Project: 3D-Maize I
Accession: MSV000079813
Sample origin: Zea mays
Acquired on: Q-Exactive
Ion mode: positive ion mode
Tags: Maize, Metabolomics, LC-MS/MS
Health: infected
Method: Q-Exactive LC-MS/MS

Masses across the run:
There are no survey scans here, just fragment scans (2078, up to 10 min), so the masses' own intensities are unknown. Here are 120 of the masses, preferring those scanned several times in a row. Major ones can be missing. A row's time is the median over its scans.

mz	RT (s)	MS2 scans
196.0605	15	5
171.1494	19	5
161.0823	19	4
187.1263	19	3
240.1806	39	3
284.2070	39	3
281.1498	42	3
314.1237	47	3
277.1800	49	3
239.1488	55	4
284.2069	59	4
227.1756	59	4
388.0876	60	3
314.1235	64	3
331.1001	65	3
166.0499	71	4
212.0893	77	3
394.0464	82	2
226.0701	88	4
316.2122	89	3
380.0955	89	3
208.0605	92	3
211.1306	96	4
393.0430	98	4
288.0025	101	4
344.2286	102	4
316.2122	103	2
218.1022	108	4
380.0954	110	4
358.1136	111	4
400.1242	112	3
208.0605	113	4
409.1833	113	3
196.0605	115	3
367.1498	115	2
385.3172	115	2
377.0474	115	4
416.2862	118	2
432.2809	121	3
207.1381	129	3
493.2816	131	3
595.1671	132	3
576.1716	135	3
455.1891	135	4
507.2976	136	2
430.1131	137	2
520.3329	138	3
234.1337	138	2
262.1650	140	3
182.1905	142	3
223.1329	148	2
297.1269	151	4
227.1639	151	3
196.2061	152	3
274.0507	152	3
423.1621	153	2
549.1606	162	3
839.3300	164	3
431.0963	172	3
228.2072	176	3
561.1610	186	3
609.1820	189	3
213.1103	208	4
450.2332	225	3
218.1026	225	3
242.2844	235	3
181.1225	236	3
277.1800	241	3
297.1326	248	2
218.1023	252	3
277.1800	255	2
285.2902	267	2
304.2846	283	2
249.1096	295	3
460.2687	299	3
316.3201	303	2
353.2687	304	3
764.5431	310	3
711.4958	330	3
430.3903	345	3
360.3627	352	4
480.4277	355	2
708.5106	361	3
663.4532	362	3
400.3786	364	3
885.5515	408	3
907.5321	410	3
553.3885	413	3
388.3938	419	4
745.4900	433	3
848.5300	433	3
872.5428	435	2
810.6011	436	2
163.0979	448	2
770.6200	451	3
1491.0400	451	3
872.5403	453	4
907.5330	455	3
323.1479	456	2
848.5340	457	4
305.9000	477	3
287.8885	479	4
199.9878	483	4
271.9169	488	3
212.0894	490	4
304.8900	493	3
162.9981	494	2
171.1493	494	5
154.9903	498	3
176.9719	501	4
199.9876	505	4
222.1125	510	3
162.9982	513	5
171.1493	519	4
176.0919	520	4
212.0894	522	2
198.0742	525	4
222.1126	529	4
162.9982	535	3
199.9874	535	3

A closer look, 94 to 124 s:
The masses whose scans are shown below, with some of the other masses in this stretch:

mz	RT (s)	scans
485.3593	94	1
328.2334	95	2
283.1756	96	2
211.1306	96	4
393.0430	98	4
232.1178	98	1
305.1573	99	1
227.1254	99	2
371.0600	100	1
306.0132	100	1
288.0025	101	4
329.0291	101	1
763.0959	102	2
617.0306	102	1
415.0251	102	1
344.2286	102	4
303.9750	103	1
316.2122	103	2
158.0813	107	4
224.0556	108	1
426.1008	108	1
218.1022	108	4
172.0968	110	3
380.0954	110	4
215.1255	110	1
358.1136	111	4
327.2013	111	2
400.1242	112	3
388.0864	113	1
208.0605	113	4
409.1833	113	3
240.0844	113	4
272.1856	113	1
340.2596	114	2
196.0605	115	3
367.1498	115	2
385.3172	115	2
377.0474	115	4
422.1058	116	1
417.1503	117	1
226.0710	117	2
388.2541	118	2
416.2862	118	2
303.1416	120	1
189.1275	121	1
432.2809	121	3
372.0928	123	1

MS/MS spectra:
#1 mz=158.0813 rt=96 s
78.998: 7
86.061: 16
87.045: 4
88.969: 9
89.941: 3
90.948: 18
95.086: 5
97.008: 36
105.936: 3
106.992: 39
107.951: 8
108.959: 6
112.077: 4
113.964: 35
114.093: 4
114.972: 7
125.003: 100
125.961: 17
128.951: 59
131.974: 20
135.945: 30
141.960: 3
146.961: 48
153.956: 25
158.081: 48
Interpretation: Composition C7H12NO3+; not identified further. Another ion of the same compound would help confirm this. Much of the strong signal is not assigned to this ion.

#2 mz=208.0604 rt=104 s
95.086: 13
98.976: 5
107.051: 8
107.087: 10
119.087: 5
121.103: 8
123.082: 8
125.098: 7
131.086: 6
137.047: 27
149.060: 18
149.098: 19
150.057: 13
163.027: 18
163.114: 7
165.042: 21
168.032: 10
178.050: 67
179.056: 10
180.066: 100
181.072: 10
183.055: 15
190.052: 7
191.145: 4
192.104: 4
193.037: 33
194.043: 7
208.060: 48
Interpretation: Ion C10H10NO4+, likely [M+H]+ of C10H9NO4; structure open. (p = 0.75).
Fragment ions:
m/z 137.047 C7H7NO2+•
m/z 149.060 C9H9O2+
m/z 163.027 C8H5NO3+•
m/z 165.042 C8H7NO3+•
m/z 178.050 C9H8NO3+
m/z 180.066 C9H10NO3+
m/z 193.037 C9H7NO4+•
m/z 208.060 C10H10NO4+ (precursor)

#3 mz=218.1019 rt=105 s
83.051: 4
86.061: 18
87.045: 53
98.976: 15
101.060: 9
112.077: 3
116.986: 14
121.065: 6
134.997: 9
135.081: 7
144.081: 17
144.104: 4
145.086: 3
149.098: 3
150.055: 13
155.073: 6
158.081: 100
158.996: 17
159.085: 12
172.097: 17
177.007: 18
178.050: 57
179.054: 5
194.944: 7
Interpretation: Ion C9H16NO5+, likely [M+H]+ of C9H15NO5; structure open. (p = 0.82).
Fragment ions:
m/z 86.061 C4H8NO+
m/z 87.045 C4H7O2+
m/z 101.060 C5H9O2+
m/z 121.065 C8H9O+
m/z 150.055 C8H8NO2+
m/z 158.081 C7H12NO3+
m/z 172.097 C8H14NO3+

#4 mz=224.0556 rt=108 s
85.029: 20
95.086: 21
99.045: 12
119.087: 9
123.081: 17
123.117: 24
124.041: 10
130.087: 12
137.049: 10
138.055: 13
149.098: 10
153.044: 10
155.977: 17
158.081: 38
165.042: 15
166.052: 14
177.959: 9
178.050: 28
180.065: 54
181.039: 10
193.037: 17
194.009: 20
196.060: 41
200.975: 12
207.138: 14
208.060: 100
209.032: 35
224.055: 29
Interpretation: Ion formula probably C10H10NO5+.

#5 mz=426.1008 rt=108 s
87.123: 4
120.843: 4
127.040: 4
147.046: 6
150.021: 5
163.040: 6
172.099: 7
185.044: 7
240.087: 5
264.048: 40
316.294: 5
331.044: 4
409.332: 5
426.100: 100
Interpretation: Ion C16H21NNaO11+, likely [M+Na]+ of C16H21NO11; structure open. (p = 0.89). Class: Organooxygen compounds. A better scan would help confirm this.
Ranked candidates for C16H21NO11 [M+Na]+:
COc1ccc2c(c1OC)OC(OC1OC(CO)C(O)C(O)C1O)C(=O)N2O, p=42%
COc1ccc2c(c1)OC(O)(C1(O)C(O)OC(CO)C(O)C1O)C(=O)N2OC, p=4%
COc1cc2c(cc1OC)N(O)C(=O)C(OC1OC(CO)C(O)C(O)C1O)O2 (in silico), p=3%
COc1c(CO)ccc2c1OC(OC1OC(CO)C(O)C(O)C1O)C(=O)N2O, p=3%
none of these, p=48%
Fragment ions:
m/z 127.040 C6H7O3+
m/z 163.040 C9H7O3+
m/z 185.044 C8H9O5+
m/z 240.087 C11H14NO5+
m/z 264.048 C10H11NNaO6+
m/z 426.100 C16H21NNaO11+ (precursor)

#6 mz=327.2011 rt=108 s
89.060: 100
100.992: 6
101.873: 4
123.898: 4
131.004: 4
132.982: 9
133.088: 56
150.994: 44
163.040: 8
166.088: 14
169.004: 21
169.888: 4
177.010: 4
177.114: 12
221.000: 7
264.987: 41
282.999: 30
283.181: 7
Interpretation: [M+H]+ of C14H30O8; probably heptaethylene glycol, OCCOCCOCCOCCOCCOCCOCCO or a near isomer. Much of the strong signal is not assigned to this ion.

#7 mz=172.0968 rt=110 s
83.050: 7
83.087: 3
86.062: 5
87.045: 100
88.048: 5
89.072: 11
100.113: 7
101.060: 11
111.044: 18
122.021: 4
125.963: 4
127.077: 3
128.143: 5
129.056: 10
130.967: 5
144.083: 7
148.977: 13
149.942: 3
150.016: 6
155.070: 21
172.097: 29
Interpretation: Ion formula probably C8H14NO3+. A better scan would help confirm this. (p = 0.78).
Fragment ions:
m/z 83.050 C5H7O+
m/z 87.045 C4H7O2+
m/z 100.113 C6H14N+
m/z 101.060 C5H9O2+
m/z 111.044 C6H7O2+
m/z 155.070 C8H11O3+
m/z 172.097 C8H14NO3+ (precursor)

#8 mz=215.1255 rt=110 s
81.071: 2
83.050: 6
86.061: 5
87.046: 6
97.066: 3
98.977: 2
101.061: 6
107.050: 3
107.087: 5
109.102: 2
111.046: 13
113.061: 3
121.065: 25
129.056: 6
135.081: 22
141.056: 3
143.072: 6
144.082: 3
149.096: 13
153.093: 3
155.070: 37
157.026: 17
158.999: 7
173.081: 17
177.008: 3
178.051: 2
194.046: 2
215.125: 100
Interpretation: Formula: undetermined. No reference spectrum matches.

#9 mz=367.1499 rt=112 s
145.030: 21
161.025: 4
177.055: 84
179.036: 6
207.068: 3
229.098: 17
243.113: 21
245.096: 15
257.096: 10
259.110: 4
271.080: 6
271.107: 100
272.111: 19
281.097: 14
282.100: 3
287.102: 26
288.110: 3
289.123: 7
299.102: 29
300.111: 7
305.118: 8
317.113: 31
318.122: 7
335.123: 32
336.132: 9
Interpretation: Ion C17H23N2O7+, likely [M+H]+ of C17H22N2O7; structure open. (p = 0.78).
Fragment ions:
m/z 177.055 C10H9O3+
m/z 229.098 C13H13N2O2+
m/z 243.113 C14H15N2O2+
m/z 271.107 C15H15N2O3+
m/z 287.102 C15H15N2O4+
m/z 299.102 C16H15N2O4+
m/z 317.113 C16H17N2O5+
m/z 335.123 C16H19N2O6+

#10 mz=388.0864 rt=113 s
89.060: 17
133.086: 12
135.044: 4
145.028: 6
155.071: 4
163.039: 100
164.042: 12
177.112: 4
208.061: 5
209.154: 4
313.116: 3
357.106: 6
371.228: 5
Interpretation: Ion C15H18NO11+, likely [M+NH4]+ of C15H14O11; structure open. (p = 0.86).
Ranked candidates for C15H14O11 [M+NH4]+:
2-O-Caffeoylhydroxycitric acid, O=C(O)CC(O)(C(=O)O)C(OC(=O)C=Cc1ccc(O)c(O)c1)C(=O)O, p=23%
none of these, p=77%
Fragment ions:
m/z 89.060 C4H9O2+
m/z 133.086 C6H13O3+
m/z 145.028 C9H5O2+
m/z 155.071 C8H11O3+
m/z 163.039 C9H7O3+
m/z 208.061 C10H10NO4+

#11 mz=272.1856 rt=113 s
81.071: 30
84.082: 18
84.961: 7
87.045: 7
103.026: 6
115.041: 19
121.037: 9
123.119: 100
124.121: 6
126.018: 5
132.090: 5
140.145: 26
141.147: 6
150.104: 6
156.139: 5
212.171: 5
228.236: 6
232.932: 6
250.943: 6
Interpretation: Small ions: 156.139 C9H18NO+. Formula: undetermined. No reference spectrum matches.

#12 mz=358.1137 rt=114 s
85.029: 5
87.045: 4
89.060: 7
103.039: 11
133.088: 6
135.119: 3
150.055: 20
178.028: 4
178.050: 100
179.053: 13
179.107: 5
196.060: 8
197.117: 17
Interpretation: Tentatively HMBOA + O-Hex, COc1ccc2c(c1)OC(OC1OC(CO)C(O)C(O)C1O)C(=O)N2 or a related isomer (C15H19NO9, [M+H]+). (p = 0.58).
Ranked candidates for C15H19NO9 [M+H]+:
HMBOA + O-Hex, COc1ccc2c(c1)OC(OC1OC(CO)C(O)C(O)C1O)C(=O)N2, p=20%
COc1ccc2c(c1)OC(C1(O)COC(CO)C(O)C1O)C(=O)N2O, p=4%
none of these, p=76%
Fragment ions:
m/z 85.029 C4H5O2+
m/z 89.060 C4H9O2+
m/z 103.039 C4H7O3+
m/z 150.055 C8H8NO2+
m/z 178.050 C9H8NO3+
m/z 179.107 C11H15O2+
m/z 196.060 C9H10NO4+
m/z 197.117 C11H17O3+

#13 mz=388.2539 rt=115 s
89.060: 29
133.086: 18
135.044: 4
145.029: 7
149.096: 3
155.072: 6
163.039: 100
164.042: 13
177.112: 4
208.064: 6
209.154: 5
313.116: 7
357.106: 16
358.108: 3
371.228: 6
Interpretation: [M+NH4]+ of C16H34O9; best candidate, uncertain: Octaethylene glycol, OCCOCCOCCOCCOCCOCCOCCOCCO. (p = 0.61).
Ranked candidates for C16H34O9 [M+NH4]+:
Octaethylene glycol, OCCOCCOCCOCCOCCOCCOCCOCCO, p=61%
none of these, p=39%
Fragment ions:
m/z 89.060 C4H9O2+
m/z 133.086 C6H13O3+
m/z 135.044 C8H7O2+
m/z 145.029 C9H5O2+
m/z 163.039 C9H7O3+
m/z 177.112 C8H17O4+
m/z 209.154 C13H21O2+
m/z 371.228 C16H35O9+

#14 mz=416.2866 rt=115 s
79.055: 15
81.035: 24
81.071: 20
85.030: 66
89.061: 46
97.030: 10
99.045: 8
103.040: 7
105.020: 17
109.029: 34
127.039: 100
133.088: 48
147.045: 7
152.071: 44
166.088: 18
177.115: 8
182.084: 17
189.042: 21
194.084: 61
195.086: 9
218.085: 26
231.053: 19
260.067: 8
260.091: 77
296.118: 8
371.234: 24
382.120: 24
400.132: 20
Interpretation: Ion formula probably C18H42NO9+. A better scan would help confirm this.

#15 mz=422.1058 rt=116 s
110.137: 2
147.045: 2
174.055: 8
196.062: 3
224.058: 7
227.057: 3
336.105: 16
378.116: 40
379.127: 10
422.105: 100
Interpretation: Ion C17H21NNaO10+, likely [M+Na]+ of C17H21NO10; structure open. A better scan would help confirm this. (p = 0.88).
Fragment ions:
m/z 147.045 C9H7O2+
m/z 174.055 C10H8NO2+
m/z 227.057 C10H11O6+
m/z 336.105 C14H19NNaO7+
m/z 378.116 C16H21NNaO8+
m/z 422.105 C17H21NNaO10+ (precursor)

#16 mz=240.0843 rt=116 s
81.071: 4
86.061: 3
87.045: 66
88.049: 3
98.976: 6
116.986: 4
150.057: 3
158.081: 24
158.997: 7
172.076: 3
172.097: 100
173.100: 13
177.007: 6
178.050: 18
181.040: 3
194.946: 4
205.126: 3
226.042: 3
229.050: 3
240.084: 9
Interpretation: Ion C9H15NNaO5+, likely [M+Na]+ of C9H15NO5; structure open. Another ion of the same compound would help confirm this. (p = 0.76).
Fragment ions:
m/z 87.045 C4H7O2+
m/z 158.081 C7H12NO3+
m/z 172.097 C8H14NO3+
m/z 240.084 C9H15NNaO5+ (precursor)

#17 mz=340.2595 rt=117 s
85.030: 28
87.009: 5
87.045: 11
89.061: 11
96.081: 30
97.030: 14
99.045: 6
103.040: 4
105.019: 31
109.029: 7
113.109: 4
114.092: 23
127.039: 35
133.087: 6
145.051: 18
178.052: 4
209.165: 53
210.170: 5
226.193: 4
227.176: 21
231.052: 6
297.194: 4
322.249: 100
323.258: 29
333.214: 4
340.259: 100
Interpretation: Losses from the precursor: H2O to 322.249. Small ions: 114.092 C6H12NO+, 109.029 C6H5O2+, 105.019 C3H5O4+, 96.081 C6H10N+. Formula: undetermined. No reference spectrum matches.

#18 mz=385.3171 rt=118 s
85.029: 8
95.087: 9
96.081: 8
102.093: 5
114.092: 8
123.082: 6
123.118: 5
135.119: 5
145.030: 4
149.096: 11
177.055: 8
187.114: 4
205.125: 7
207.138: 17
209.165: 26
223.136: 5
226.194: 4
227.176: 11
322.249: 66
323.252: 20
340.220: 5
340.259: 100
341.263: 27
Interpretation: Losses from the precursor: C2H7N to 340.259. Small ions: 114.092 C6H12NO+, 96.081 C6H10N+, 85.029 C4H5O2+. Ranked ion formulas (unconfirmed): C20H41N4O3+, score 0.31. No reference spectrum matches.

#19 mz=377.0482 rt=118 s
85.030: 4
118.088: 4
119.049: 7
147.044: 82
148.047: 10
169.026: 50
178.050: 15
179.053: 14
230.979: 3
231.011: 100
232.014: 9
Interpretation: [M+Na]+ of C15H14O10; best candidate, uncertain: O=C(O)CC(O)(C(=O)O)C(OC(=O)C=Cc1ccc(O)cc1)C(=O)O. (p = 0.60).
Ranked candidates for C15H14O10 [M+Na]+:
O=C(O)CC(O)(C(=O)O)C(OC(=O)C=Cc1ccc(O)cc1)C(=O)O, p=60%
none of these, p=40%
Fragment ions:
m/z 119.049 C8H7O+
m/z 147.044 C9H7O2+
m/z 169.026 C9H6NaO2+
m/z 231.011 C6H8NaO8+

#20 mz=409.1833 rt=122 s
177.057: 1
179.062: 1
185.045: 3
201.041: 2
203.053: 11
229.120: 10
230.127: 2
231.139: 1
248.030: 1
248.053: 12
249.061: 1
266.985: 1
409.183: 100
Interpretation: Ion C19H30NaO8+, likely [M+Na]+ of C19H30O8; structure open. (p = 0.97).
Fragment ions:
m/z 185.045 C8H9O5+
m/z 201.041 C8H9O6+
m/z 203.053 C6H12NaO6+
m/z 229.120 C13H18NaO2+
m/z 231.139 C15H19O2+
m/z 248.053 C9H12O8+•
m/z 249.061 C9H13O8+
m/z 409.183 C19H30NaO8+ (precursor)

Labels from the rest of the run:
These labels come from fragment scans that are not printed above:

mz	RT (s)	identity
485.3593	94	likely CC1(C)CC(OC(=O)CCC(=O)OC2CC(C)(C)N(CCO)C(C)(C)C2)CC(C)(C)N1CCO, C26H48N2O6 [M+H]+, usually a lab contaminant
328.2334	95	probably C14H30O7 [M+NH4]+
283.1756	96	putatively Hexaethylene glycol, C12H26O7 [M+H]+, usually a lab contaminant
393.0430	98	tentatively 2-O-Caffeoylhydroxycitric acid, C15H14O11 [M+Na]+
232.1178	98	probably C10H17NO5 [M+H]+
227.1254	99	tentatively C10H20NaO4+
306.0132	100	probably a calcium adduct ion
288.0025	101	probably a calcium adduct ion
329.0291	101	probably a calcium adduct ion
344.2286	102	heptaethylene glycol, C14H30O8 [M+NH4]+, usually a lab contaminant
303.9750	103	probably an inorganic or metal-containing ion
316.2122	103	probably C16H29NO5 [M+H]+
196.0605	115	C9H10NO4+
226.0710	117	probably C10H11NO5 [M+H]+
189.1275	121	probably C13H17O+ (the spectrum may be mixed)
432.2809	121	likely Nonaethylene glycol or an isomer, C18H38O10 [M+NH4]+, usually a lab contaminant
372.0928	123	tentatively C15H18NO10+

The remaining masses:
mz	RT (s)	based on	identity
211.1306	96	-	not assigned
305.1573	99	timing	probably [M+Na]+ of the molecule that gives 283.1756 (putatively Hexaethylene glycol), usually a lab contaminant
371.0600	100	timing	probably [M+H]+ of the molecule that gives 393.0430 (tentatively 2-O-Caffeoylhydroxycitric acid)
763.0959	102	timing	probably [2M+Na]+ of the molecule that gives 393.0430 (tentatively 2-O-Caffeoylhydroxycitric acid)
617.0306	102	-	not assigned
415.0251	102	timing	probably [M+2Na-H]+ of the molecule that gives 393.0430 (tentatively 2-O-Caffeoylhydroxycitric acid)
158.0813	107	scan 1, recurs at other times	probably C7H12NO3+ (the spectrum may be mixed) (perhaps background, or a peak's tail)
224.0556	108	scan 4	tentatively C10H10NO5+
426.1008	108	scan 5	probably C16H21NO11 [M+Na]+
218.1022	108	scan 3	probably C9H15NO5 [M+H]+
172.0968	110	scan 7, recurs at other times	tentatively C8H14NO3+ (perhaps background, or a peak's tail)
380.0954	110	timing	probably [M+Na]+ of the molecule that gives 358.1136 (tentatively HMBOA + O-Hex or an isomer)
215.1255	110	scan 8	not assigned
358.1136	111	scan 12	tentatively HMBOA + O-Hex or an isomer, C15H19NO9 [M+H]+
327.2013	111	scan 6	likely heptaethylene glycol or an isomer, C14H30O8 [M+H]+ (the spectrum may be mixed), usually a lab contaminant
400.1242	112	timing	probably [M+H]+ of the molecule that gives 422.1058 (C17H21NO10)
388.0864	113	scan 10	probably C15H14O11 [M+NH4]+
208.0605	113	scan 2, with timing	probably [M+H-H2O]+ of the molecule that gives 226.0710 (C10H11NO5)
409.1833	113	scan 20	probably C19H30O8 [M+Na]+
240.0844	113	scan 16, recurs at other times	probably C9H15NO5 [M+Na]+ (perhaps background, or a peak's tail)
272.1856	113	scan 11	not assigned
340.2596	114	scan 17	not assigned
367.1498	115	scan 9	probably C17H22N2O7 [M+H]+
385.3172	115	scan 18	not assigned
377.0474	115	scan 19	tentatively O=C(O)CC(O)(C(=O)O)C(OC(=O)C=Cc1ccc(O)cc1)C(=O)O, C15H14O10 [M+Na]+
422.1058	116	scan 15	probably C17H21NO10 [M+Na]+
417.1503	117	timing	probably [M+NH4]+ of the molecule that gives 422.1058 (C17H21NO10)
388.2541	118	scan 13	tentatively Octaethylene glycol, C16H34O9 [M+NH4]+, usually a lab contaminant
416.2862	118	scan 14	tentatively C18H42NO9+
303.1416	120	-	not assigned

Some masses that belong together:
- At 96 s, 2 masses probably come from one molecule, putatively Hexaethylene glycol (C12H26O7), usually a lab contaminant: 283.1756 [M+H]+ and 305.1573 [M+Na]+.
- At 98 s, 4 masses probably come from one molecule, tentatively 2-O-Caffeoylhydroxycitric acid (C15H14O11): 393.0430 [M+Na]+, 371.0600 [M+H]+, 415.0251 [M+2Na-H]+ and 763.0959 [2M+Na]+.
- At 111 s, 2 masses probably come from one molecule, tentatively HMBOA + O-Hex or an isomer (C15H19NO9): 358.1136 [M+H]+ and 380.0954 [M+Na]+.
- At 116 s, 3 masses probably come from one molecule, C17H21NO10: 422.1058 [M+Na]+, 400.1242 [M+H]+ and 417.1503 [M+NH4]+.
- At 117 s, 2 masses probably come from one molecule, C10H11NO5: 226.0710 [M+H]+ and 208.0605 [M+H-H2O]+.